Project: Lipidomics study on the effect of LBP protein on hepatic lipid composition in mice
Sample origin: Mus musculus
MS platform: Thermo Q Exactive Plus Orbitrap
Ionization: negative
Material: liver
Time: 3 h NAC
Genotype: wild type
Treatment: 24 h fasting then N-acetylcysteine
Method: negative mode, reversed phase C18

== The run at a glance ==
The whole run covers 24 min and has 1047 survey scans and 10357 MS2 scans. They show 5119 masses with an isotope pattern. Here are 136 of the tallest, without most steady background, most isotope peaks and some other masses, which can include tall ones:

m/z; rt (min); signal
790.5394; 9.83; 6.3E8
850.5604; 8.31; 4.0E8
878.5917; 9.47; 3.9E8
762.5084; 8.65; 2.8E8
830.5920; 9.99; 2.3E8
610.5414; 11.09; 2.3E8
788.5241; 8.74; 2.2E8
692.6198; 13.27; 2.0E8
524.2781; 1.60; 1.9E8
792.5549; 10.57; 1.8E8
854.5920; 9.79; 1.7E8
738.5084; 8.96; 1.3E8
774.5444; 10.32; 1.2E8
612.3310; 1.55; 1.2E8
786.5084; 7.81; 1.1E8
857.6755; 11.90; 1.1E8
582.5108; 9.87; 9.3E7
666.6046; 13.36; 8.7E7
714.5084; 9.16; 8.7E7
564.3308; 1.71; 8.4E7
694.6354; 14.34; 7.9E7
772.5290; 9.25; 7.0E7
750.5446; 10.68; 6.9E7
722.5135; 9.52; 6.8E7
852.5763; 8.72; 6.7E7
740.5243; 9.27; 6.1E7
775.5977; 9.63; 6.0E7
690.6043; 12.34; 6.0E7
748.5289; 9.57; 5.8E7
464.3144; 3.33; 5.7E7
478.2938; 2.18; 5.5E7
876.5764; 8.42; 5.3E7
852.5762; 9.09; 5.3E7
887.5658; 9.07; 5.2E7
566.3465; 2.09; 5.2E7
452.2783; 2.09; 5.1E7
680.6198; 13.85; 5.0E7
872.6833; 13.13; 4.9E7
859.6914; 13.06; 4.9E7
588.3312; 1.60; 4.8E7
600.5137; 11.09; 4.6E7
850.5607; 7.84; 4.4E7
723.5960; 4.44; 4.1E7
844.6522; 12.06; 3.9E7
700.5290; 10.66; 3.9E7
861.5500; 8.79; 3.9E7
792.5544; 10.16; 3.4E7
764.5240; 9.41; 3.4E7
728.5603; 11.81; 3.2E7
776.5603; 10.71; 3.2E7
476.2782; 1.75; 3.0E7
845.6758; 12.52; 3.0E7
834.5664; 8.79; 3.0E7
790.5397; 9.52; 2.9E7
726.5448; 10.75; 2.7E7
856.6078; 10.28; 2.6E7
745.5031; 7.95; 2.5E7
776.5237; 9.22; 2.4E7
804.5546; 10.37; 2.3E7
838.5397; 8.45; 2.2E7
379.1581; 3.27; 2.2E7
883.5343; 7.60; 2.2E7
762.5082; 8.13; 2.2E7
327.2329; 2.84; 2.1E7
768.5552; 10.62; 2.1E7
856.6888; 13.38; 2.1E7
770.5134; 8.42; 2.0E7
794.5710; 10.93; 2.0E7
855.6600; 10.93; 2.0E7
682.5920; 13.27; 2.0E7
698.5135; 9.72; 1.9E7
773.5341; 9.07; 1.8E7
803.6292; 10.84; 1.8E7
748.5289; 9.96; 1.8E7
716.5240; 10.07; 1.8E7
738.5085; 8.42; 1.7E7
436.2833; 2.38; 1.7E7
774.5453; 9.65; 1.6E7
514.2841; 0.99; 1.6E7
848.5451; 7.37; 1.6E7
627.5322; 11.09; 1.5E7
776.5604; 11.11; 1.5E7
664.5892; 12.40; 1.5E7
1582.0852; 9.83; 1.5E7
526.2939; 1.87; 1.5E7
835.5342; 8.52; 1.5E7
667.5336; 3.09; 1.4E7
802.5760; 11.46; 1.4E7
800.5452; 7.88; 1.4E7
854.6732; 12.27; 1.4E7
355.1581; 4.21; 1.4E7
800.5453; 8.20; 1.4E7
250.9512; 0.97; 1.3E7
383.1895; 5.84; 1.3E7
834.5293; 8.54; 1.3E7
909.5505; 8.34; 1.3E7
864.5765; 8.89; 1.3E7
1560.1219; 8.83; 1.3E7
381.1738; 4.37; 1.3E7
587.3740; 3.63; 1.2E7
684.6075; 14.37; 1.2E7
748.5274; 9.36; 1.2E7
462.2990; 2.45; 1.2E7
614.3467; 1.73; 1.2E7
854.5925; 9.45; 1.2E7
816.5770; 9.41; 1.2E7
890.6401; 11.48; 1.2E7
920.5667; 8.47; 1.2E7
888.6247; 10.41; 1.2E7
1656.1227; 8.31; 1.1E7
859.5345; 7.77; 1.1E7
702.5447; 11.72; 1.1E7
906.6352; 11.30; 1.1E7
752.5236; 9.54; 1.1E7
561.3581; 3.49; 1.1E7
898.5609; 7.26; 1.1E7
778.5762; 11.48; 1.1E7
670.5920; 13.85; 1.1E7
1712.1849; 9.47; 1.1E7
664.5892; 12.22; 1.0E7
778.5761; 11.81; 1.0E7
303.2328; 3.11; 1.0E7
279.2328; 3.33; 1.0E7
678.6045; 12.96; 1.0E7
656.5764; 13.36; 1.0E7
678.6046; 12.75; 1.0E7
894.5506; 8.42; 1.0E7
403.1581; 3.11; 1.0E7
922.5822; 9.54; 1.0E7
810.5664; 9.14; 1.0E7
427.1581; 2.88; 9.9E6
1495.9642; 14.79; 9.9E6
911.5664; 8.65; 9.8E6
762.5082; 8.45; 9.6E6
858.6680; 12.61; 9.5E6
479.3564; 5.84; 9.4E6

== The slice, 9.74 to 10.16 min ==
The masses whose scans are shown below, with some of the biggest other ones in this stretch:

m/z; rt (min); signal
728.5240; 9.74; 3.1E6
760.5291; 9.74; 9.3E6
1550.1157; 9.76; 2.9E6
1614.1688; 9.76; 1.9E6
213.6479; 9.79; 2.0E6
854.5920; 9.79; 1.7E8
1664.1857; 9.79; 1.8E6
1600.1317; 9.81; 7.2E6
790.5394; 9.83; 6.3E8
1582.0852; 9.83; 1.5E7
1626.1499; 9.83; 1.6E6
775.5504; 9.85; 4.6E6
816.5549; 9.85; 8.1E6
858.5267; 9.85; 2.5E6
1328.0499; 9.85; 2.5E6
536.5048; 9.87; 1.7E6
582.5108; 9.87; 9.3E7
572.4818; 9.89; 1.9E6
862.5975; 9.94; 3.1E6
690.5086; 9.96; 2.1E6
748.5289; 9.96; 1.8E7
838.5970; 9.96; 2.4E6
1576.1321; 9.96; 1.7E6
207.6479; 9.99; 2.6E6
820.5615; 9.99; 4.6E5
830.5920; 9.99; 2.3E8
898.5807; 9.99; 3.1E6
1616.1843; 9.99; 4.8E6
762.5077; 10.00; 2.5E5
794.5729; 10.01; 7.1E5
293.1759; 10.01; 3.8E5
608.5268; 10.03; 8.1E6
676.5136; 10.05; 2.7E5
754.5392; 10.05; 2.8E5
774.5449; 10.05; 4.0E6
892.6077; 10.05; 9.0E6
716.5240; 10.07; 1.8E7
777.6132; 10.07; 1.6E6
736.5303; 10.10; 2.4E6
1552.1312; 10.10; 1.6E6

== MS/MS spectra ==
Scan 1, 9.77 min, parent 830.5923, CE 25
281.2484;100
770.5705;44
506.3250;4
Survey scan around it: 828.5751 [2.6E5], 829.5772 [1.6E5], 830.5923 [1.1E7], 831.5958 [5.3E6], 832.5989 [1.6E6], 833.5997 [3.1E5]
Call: [M+HCOO]- of PC 18:1_18:1, C44H84NO8P (rule-based lipid annotation). Double-bond positions are not determined.
Assigned peaks:
m/z 281.2484 C18H33O2-
m/z 506.3250 C25H49NO7P-
m/z 770.5705 C43H81NO8P- (C2H4O2 lost)

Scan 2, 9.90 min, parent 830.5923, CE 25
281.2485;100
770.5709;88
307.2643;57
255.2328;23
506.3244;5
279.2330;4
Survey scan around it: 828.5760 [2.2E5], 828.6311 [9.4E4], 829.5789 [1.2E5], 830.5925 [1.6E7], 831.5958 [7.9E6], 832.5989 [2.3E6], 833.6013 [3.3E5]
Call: Lipid: PC 18:1_18:1 (C44H84NO8P, [M+HCOO]-).
Assigned peaks:
m/z 255.2328 C16H31O2-
m/z 279.2330 C18H31O2-
m/z 281.2485 C18H33O2-
m/z 307.2643 C20H35O2-
m/z 506.3244 C25H49NO7P-
m/z 770.5709 C43H81NO8P- (C2H4O2 lost)

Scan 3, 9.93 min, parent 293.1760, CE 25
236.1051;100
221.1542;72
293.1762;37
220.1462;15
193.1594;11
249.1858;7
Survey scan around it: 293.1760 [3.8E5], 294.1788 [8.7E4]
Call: Ion formula C17H25O4-; adduct and structure open.
Assigned peaks:
m/z 193.1594 C13H21O- (C4H4O3 lost)
m/z 220.1462 C14H20O2-•
m/z 221.1542 C14H21O2- (C3H4O2 lost)
m/z 236.1051 C13H16O4-•
m/z 249.1858 C16H25O2- (CO2 lost)
m/z 293.1762 precursor

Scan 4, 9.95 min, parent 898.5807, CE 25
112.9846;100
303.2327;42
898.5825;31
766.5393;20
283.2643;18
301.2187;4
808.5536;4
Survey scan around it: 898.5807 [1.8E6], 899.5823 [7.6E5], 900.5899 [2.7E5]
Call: Comes out with scan 1, and the two masses fit one molecule, C44H84NO8P, as [M+HCOO]- there and [M+HCOO+HCOONa]- here. So this ion is probably C46H86NNaO12P-.
Assigned peaks:
m/z 112.9846 C2H2NaO4-
m/z 283.2643 C18H35O2-
m/z 303.2327 C20H31O2-
m/z 766.5393 C43H77NO8P-
m/z 898.5825 precursor

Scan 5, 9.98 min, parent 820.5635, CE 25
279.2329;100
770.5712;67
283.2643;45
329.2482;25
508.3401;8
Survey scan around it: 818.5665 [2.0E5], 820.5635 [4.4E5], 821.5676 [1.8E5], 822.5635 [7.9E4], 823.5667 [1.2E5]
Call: This mass peaks at the same time as that of scan 1, and together they fit one molecule, C44H84NO8P, as [M+HCOO]- there and [M+Cl]- here. A weak lead: PC 36:2, C44H84NO8P, [M+Cl]-.
Assigned peaks:
m/z 279.2329 C18H31O2-
m/z 283.2643 C18H35O2-
m/z 329.2482 C22H33O2-

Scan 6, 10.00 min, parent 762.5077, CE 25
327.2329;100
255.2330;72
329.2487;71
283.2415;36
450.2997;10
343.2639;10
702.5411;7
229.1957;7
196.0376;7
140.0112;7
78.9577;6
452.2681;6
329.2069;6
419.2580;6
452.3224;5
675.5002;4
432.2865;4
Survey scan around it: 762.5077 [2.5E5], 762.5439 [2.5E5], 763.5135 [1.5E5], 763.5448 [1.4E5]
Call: Fragments are those of a phosphatidylethanolamine. Mass fits PE 16:0_22:6, C43H74NO8P, as [M-H]-.
Assigned peaks:
m/z 140.0112 C2H7NO4P-
m/z 196.0376 C5H11NO5P-
m/z 229.1957 C17H25-
m/z 255.2330 C16H31O2-
m/z 327.2329 C22H31O2-
m/z 329.2487 C22H33O2-
m/z 343.2639 C23H35O2-
m/z 419.2580 C28H35O3-

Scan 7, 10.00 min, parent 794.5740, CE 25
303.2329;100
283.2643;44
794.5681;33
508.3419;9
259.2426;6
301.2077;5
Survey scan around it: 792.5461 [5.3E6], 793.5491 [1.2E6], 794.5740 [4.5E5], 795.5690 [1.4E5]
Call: Ion formula C45H81NO8P-; adduct and structure open.
Assigned peaks:
m/z 259.2426 C19H31-
m/z 283.2643 C18H35O2-
m/z 303.2329 C20H31O2-
m/z 508.3419 C25H51NO7P-
m/z 794.5681 precursor

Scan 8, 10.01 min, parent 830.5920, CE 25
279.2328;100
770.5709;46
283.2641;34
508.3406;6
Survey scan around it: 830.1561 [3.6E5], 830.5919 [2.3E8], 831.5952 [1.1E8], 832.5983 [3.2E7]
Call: Level 3: PC 18:0_18:2 | C44H84NO8P | [M+HCOO]-.
Assigned peaks:
m/z 279.2328 C18H31O2-
m/z 283.2641 C18H35O2-
m/z 508.3406 C25H51NO7P-
m/z 770.5709 C43H81NO8P- (C2H4O2 lost)

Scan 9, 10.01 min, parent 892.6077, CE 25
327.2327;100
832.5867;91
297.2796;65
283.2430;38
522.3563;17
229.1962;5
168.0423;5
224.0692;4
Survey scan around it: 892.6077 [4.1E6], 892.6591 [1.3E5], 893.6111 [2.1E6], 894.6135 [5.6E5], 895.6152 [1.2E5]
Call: Lipid: PC 19:0_22:6 (C49H86NO8P, [M+HCOO]-). Chain lengths come from the fragments; sn-positions and double-bond positions are open.
Assigned peaks:
m/z 168.0423 C4H11NO4P-
m/z 224.0692 C7H15NO5P-
m/z 229.1962 C17H25-
m/z 283.2430 C21H31-
m/z 297.2796 C19H37O2-
m/z 327.2327 C22H31O2-
m/z 522.3563 C26H53NO7P-
m/z 832.5867 C48H83NO8P- (C2H4O2 lost)

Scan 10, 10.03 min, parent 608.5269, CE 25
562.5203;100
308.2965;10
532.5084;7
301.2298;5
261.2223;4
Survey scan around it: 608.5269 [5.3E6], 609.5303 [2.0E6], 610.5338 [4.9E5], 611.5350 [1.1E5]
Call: Ion formula C37H70NO5-; adduct and structure open.
Assigned peaks:
m/z 261.2223 C18H29O-
m/z 308.2965 C20H38NO-
m/z 532.5084 C35H66NO2- (C2H4O3 lost)
m/z 562.5203 C36H68NO3- (CH2O2 lost)

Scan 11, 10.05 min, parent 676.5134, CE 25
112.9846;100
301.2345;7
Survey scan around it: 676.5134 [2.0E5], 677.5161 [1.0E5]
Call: Tentative composition C38H71NNaO7-. Another ion of the same compound would help confirm this.
Assigned peaks:
m/z 112.9846 C2H2NaO4-

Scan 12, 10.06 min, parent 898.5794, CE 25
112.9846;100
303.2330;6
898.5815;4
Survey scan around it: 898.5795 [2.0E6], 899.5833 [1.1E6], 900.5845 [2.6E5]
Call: This mass peaks at the same time as that of scan 1, and together they fit one molecule, C44H84NO8P, as [M+HCOO]- there and [M+HCOO+HCOONa]- here. That would make the ion C46H86NNaO12P-.
Assigned peaks:
m/z 112.9846 C2H2NaO4-
m/z 303.2330 C20H31O2-
m/z 898.5815 precursor

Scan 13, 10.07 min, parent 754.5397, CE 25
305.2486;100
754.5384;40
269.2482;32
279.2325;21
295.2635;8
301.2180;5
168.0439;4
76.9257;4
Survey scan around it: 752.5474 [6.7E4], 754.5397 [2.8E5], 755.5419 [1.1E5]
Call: Likely formula C42H78NO8P ([M-H]-, ion C42H77NO8P-).
Assigned peaks:
m/z 168.0439 C4H11NO4P-
m/z 269.2482 C17H33O2-
m/z 279.2325 C18H31O2-
m/z 295.2635 C19H35O2-
m/z 301.2180 C20H29O2-
m/z 305.2486 C20H33O2-
m/z 754.5384 precursor

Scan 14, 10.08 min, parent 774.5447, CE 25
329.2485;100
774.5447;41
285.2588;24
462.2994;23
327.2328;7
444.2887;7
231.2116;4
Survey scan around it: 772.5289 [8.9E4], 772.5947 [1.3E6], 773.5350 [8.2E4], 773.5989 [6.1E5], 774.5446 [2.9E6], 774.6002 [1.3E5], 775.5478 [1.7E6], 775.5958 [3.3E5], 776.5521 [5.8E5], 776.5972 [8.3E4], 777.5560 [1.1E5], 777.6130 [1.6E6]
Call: Ion formula C45H77NO7P-; adduct and structure open.
Assigned peaks:
m/z 231.2116 C17H27-
m/z 285.2588 C21H33-
m/z 327.2328 C22H31O2-
m/z 329.2485 C22H33O2-
m/z 444.2887 C23H43NO5P-
m/z 462.2994 C23H45NO6P-
m/z 774.5447 precursor

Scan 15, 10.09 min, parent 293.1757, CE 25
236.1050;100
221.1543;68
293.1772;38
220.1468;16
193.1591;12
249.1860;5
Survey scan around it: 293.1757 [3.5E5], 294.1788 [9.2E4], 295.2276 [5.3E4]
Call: Ion formula C17H25O4-; adduct and structure open.
Assigned peaks:
m/z 193.1591 C13H21O- (C4H4O3 lost)
m/z 220.1468 C14H20O2-•
m/z 221.1543 C14H21O2- (C3H4O2 lost)
m/z 236.1050 C13H16O4-•
m/z 249.1860 C16H25O2- (CO2 lost)
m/z 293.1772 precursor

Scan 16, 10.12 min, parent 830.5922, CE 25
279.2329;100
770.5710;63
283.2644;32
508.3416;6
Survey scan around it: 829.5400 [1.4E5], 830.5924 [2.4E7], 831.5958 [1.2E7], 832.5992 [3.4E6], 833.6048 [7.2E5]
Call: Fragments are those of a phosphatidylcholine. Mass fits PC 18:0_18:2, C44H84NO8P, as [M+HCOO]-. Chain lengths come from the fragments; sn-positions and double-bond positions are open.
Assigned peaks:
m/z 279.2329 C18H31O2-
m/z 283.2644 C18H35O2-
m/z 508.3416 C25H51NO7P-
m/z 770.5710 C43H81NO8P- (C2H4O2 lost)

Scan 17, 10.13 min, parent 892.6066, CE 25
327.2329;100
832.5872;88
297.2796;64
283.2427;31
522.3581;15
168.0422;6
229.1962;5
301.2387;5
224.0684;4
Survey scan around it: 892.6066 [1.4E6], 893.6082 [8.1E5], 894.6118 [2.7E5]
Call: [M+HCOO]- of PC 19:0_22:6, C49H86NO8P (rule-based lipid annotation). Chain lengths come from the fragments; sn-positions and double-bond positions are open.
Assigned peaks:
m/z 168.0422 C4H11NO4P-
m/z 224.0684 C7H15NO5P-
m/z 229.1962 C17H25-
m/z 283.2427 C21H31-
m/z 297.2796 C19H37O2-
m/z 301.2387 C17H33O4-
m/z 327.2329 C22H31O2-
m/z 522.3581 C33H48NO4-
m/z 832.5872 C48H83NO8P- (C2H4O2 lost)

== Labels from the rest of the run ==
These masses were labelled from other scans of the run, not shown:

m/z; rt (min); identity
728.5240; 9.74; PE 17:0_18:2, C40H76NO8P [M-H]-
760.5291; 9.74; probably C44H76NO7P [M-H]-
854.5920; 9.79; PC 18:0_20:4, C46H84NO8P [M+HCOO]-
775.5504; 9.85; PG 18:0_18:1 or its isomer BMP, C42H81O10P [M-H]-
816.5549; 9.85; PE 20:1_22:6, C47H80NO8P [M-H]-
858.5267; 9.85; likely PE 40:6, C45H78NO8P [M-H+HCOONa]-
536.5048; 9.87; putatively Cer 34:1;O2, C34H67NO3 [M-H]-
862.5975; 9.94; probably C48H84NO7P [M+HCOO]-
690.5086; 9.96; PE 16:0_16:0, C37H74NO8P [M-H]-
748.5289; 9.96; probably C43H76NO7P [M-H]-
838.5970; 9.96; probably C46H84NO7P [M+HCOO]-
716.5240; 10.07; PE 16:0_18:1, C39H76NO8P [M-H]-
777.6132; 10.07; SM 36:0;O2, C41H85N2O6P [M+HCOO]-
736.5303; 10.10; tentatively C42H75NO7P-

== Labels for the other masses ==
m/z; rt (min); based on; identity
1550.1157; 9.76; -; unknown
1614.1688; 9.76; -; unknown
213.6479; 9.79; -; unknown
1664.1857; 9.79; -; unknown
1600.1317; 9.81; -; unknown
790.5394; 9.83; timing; probably [M-H]- of the molecule that gives 858.5267 (likely PE 40:6)
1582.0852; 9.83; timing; probably [2M-H]- of the molecule that gives 858.5267 (likely PE 40:6)
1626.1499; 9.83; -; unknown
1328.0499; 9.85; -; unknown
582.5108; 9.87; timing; probably [M+HCOO]- of the molecule that gives 536.5048 (putatively Cer 34:1;O2)
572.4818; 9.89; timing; probably [M+Cl]- of the molecule that gives 536.5048 (putatively Cer 34:1;O2)
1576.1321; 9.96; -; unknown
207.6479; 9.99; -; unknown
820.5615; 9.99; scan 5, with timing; probably [M+Cl]- of the molecule that gives 830.5920 (PC 18:1_18:1)
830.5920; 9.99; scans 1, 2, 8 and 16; PC 18:1_18:1, C44H84NO8P [M+HCOO]-
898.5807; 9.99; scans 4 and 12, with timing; probably [M+HCOO+HCOONa]- of the molecule that gives 830.5920 (PC 18:1_18:1)
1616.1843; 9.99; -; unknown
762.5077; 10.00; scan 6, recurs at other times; PE 16:0_22:6, C43H74NO8P [M-H]- (perhaps background, or a peak's tail)
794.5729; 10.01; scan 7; C45H81NO8P-
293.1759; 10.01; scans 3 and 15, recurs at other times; C17H25O4- (perhaps background, or a peak's tail)
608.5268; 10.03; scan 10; C37H70NO5-
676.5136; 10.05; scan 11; tentatively C38H71NNaO7-
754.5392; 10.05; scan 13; probably C42H78NO8P [M-H]-
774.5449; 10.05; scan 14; C45H77NO7P-
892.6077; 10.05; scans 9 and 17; PC 19:0_22:6, C49H86NO8P [M+HCOO]-
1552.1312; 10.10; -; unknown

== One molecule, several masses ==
- At 9.85 min, 3 masses probably come from one molecule, likely PE 40:6 (C45H78NO8P): 858.5267 [M-H+HCOONa]-, 790.5394 [M-H]- and 1582.0852 [2M-H]-.
- At 9.87 min, 3 masses probably come from one molecule, putatively Cer 34:1;O2 (C34H67NO3): 536.5048 [M-H]-, 582.5108 [M+HCOO]- and 572.4818 [M+Cl]-.
- At 9.99 min, 3 masses probably come from one molecule, PC 18:1_18:1 (C44H84NO8P): 830.5920 [M+HCOO]-, 820.5615 [M+Cl]- and 898.5807 [M+HCOO+HCOONa]-.